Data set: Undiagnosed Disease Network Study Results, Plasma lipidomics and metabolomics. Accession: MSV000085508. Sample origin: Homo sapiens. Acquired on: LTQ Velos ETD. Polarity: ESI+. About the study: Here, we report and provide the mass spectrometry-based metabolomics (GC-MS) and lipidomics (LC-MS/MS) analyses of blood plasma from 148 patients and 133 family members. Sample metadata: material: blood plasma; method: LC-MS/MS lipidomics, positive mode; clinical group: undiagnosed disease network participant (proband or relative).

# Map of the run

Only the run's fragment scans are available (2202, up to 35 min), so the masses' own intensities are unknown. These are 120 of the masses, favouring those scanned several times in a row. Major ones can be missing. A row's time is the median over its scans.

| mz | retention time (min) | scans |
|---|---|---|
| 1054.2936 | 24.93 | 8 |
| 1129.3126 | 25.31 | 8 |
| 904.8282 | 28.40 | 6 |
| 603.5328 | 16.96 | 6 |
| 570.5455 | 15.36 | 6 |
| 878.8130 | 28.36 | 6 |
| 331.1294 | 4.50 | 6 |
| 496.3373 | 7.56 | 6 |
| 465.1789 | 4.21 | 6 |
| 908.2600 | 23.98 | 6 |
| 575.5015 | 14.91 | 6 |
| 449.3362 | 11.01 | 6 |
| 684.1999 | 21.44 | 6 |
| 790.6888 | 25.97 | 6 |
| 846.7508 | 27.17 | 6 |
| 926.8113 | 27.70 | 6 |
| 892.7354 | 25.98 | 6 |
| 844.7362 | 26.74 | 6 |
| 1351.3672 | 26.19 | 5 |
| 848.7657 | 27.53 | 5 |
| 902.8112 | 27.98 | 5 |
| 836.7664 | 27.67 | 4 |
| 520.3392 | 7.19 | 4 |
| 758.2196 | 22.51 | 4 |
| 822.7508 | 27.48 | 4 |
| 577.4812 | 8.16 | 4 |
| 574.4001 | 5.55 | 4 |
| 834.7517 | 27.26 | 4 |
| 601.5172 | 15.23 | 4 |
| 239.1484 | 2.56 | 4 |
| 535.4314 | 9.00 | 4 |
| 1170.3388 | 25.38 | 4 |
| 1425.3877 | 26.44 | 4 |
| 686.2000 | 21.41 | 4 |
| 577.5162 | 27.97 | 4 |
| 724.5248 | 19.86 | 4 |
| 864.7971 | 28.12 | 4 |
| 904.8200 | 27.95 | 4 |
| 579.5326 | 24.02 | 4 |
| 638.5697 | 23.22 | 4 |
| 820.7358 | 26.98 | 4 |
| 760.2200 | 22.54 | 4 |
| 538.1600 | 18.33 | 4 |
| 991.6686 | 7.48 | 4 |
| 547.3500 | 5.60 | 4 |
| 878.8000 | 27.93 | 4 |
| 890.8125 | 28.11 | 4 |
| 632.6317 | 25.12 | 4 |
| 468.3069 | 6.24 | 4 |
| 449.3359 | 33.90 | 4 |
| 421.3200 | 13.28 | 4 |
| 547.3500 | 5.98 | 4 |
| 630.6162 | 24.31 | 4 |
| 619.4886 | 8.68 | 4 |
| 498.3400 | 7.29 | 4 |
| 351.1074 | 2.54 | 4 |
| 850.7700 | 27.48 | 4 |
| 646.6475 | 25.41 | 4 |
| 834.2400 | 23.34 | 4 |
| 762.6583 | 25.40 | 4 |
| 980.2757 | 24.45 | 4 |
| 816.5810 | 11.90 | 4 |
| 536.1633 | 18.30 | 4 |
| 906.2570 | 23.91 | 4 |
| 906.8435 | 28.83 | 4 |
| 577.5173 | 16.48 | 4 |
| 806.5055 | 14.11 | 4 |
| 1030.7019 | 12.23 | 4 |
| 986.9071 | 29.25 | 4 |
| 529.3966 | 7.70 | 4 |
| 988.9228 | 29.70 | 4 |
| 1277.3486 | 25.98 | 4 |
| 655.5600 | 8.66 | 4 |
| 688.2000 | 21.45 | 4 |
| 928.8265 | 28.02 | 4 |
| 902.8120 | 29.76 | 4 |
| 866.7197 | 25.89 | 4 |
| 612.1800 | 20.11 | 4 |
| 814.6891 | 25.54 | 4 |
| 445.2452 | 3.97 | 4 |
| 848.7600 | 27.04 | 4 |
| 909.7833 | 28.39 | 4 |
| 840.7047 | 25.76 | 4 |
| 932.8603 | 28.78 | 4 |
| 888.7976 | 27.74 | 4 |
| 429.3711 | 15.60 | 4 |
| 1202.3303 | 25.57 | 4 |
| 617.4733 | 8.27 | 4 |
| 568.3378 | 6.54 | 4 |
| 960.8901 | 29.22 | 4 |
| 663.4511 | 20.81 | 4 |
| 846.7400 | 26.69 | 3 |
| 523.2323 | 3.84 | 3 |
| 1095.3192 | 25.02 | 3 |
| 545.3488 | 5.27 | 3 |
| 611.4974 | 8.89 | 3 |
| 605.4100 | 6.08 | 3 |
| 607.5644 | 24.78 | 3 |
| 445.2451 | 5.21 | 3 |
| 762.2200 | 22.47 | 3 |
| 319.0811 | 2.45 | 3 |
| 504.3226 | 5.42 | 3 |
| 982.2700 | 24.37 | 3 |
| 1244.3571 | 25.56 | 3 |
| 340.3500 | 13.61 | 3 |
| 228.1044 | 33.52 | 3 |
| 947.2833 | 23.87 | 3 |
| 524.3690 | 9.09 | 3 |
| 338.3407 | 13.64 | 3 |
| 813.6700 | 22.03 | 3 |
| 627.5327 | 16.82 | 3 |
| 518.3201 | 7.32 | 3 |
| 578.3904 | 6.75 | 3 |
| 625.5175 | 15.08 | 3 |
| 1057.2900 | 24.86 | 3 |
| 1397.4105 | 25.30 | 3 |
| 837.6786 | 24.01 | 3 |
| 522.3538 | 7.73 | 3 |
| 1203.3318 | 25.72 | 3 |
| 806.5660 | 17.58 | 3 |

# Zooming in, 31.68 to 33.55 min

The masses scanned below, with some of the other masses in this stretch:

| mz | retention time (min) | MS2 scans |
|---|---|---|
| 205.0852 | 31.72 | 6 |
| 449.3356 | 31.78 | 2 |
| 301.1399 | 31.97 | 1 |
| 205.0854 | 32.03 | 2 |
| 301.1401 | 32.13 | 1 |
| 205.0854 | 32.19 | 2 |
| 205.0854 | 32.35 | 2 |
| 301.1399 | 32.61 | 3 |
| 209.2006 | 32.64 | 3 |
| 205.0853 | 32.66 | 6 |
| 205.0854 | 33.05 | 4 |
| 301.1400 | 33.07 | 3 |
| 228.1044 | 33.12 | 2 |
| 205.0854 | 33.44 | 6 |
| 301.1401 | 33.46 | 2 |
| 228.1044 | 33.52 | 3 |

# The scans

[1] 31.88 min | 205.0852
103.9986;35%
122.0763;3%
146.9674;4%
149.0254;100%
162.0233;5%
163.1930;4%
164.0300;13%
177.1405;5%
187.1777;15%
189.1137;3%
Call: Composition C12H13O3+; not identified further. A better scan would help confirm this. Much of the strong signal is not assigned to this ion.

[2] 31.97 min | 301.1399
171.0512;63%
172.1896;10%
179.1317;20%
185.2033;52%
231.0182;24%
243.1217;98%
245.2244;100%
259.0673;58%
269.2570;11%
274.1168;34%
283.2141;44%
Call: Best ion formula, uncertain: C16H22NaO4+. A better scan would help confirm this.

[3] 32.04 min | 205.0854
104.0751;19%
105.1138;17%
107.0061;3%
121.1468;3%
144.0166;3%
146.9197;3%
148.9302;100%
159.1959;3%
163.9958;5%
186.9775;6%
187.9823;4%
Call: Composition C12H13O3+; not identified further. A better scan would help confirm this. Much of the strong signal is not assigned to this ion.

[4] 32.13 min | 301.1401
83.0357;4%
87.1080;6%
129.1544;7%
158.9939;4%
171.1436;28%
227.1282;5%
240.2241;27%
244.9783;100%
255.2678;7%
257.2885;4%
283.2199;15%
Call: Best ion formula, uncertain: C16H22NaO4+. A better scan would help confirm this.

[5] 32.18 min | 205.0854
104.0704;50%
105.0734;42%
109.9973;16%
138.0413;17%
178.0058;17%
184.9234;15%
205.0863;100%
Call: Best ion formula, uncertain: C12H13O3+. A better scan would help confirm this.

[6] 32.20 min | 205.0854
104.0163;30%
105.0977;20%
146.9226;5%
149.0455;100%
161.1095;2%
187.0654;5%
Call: Best ion formula, uncertain: C12H13O3+. A better scan would help confirm this. Much of the strong signal is not assigned to this ion.

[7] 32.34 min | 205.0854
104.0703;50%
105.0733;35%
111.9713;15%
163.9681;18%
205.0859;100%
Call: Best ion formula, uncertain: C12H13O3+. A better scan would help confirm this.

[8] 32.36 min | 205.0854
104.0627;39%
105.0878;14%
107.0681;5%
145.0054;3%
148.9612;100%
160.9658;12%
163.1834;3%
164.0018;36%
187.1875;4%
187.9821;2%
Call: Best ion formula, uncertain: C12H13O3+. A better scan would help confirm this. Much of the strong signal is not assigned to this ion.

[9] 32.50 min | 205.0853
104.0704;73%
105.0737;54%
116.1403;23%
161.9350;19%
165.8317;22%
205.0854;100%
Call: Best ion formula, uncertain: C12H13O3+. A better scan would help confirm this.

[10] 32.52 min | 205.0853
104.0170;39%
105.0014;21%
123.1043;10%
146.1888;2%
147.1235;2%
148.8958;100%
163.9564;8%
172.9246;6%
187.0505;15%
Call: Best ion formula, uncertain: C12H13O3+. A better scan would help confirm this. Much of the strong signal is not assigned to this ion.

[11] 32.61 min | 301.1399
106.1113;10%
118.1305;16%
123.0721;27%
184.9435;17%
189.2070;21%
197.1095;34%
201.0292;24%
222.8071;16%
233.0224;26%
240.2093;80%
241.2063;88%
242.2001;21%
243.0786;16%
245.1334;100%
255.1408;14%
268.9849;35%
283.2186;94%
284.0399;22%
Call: Best ion formula, uncertain: C16H22NaO4+. A better scan would help confirm this.

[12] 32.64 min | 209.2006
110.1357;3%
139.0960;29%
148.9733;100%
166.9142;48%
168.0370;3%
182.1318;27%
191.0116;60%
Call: Reads as siloxane background ion. A better scan would help confirm this.

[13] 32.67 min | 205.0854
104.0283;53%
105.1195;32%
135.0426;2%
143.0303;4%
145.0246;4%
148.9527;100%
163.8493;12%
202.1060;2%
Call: Best ion formula, uncertain: C12H13O3+. A better scan would help confirm this. Much of the strong signal is not assigned to this ion.

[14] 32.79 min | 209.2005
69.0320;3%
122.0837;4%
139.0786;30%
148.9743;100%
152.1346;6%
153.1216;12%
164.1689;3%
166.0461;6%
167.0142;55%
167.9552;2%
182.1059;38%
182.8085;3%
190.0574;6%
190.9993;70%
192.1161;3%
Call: Reads as siloxane background ion. A better scan would help confirm this.

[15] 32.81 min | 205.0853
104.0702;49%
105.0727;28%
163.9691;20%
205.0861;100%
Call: Best ion formula, uncertain: C12H13O3+. A better scan would help confirm this.

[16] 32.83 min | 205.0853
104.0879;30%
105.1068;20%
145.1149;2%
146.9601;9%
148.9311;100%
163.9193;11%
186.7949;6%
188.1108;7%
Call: Best ion formula, uncertain: C12H13O3+. A better scan would help confirm this. Much of the strong signal is not assigned to this ion.

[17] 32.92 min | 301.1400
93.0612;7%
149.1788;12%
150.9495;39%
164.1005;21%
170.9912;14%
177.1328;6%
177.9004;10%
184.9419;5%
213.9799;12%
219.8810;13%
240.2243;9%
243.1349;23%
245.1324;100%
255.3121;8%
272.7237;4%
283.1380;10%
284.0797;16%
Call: Best ion formula, uncertain: C16H22NaO4+. A better scan would help confirm this.

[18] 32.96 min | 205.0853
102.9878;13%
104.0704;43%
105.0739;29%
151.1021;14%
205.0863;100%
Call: Best ion formula, uncertain: C12H13O3+. A better scan would help confirm this.

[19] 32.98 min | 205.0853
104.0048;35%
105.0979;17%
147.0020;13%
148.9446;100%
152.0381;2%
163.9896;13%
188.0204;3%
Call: Best ion formula, uncertain: C12H13O3+. A better scan would help confirm this. Much of the strong signal is not assigned to this ion.

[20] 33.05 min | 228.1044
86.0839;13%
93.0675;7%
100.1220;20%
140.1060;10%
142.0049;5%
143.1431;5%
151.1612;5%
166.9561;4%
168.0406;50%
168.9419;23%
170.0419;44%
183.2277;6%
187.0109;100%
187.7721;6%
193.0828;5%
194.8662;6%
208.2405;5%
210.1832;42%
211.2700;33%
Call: Best ion formula, uncertain: C11H18NO2S+. A better scan would help confirm this. Much of the strong signal is not assigned to this ion.

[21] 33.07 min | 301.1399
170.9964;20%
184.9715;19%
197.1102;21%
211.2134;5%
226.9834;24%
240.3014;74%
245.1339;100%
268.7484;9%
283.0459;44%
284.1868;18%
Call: Best ion formula, uncertain: C16H22NaO4+. A better scan would help confirm this.

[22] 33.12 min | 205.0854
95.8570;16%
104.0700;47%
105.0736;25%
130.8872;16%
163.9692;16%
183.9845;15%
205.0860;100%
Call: Best ion formula, uncertain: C12H13O3+. A better scan would help confirm this.

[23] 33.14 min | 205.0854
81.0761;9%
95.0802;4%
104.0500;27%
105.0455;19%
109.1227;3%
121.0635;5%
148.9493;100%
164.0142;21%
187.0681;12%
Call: Best ion formula, uncertain: C12H13O3+. A better scan would help confirm this. Much of the strong signal is not assigned to this ion.

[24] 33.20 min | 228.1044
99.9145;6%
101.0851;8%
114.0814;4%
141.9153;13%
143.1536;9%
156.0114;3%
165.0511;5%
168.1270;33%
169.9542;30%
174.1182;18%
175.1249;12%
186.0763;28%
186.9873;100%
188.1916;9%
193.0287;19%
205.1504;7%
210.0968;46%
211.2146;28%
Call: Best ion formula, uncertain: C11H18NO2S+. A better scan would help confirm this. Much of the strong signal is not assigned to this ion.

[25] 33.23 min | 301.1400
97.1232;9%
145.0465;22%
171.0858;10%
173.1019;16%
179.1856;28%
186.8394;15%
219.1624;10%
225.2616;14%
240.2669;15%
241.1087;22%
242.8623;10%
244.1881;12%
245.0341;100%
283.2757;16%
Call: Best ion formula, uncertain: C16H22NaO4+. A better scan would help confirm this.

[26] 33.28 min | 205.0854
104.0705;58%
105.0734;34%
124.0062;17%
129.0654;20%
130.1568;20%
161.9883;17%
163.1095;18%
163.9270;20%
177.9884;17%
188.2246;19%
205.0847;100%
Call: Best ion formula, uncertain: C12H13O3+. A better scan would help confirm this.

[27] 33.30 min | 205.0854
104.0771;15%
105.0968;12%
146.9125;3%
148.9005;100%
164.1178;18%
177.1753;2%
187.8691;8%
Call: Best ion formula, uncertain: C12H13O3+. A better scan would help confirm this. Much of the strong signal is not assigned to this ion.

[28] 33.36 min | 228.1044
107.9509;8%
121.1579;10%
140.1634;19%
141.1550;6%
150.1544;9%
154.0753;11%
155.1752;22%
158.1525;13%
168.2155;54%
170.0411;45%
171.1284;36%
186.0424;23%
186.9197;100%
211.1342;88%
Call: Best ion formula, uncertain: C11H18NO2S+. A better scan would help confirm this. Much of the strong signal is not assigned to this ion.

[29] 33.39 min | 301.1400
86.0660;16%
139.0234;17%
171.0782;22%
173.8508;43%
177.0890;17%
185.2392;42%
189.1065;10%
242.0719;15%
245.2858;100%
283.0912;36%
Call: Best ion formula, uncertain: C16H22NaO4+. A better scan would help confirm this.

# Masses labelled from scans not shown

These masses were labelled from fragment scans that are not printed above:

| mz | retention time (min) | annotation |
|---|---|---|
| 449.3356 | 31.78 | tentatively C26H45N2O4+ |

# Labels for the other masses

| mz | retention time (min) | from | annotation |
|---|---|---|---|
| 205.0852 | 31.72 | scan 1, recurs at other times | probably C12H13O3+ (the spectrum may be mixed) (perhaps background, or a peak's tail) |
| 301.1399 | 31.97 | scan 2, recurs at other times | tentatively C16H22NaO4+ (perhaps background, or a peak's tail) |
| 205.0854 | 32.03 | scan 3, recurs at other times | probably C12H13O3+ (the spectrum may be mixed) (perhaps background, or a peak's tail) |
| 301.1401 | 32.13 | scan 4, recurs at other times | tentatively C16H22NaO4+ (perhaps background, or a peak's tail) |
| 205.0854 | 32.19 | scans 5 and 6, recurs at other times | tentatively C12H13O3+ (perhaps background, or a peak's tail) |
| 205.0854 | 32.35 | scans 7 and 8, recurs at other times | tentatively C12H13O3+ (perhaps background, or a peak's tail) |
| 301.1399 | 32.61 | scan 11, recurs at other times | tentatively C16H22NaO4+ (perhaps background, or a peak's tail) |
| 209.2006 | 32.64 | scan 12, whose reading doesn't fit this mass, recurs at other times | no label (perhaps background, or a peak's tail) |
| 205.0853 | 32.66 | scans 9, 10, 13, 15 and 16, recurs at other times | tentatively C12H13O3+ (perhaps background, or a peak's tail) |
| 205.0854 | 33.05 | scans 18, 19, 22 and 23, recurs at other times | tentatively C12H13O3+ (perhaps background, or a peak's tail) |
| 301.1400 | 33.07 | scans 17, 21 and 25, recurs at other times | tentatively C16H22NaO4+ (perhaps background, or a peak's tail) |
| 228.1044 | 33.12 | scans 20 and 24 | tentatively C11H18NO2S+ (the spectrum may be mixed) |
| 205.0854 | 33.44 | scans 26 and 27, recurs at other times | tentatively C12H13O3+ (perhaps background, or a peak's tail) |
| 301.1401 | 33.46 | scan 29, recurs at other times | tentatively C16H22NaO4+ (perhaps background, or a peak's tail) |
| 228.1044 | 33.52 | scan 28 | tentatively C11H18NO2S+ (the spectrum may be mixed) |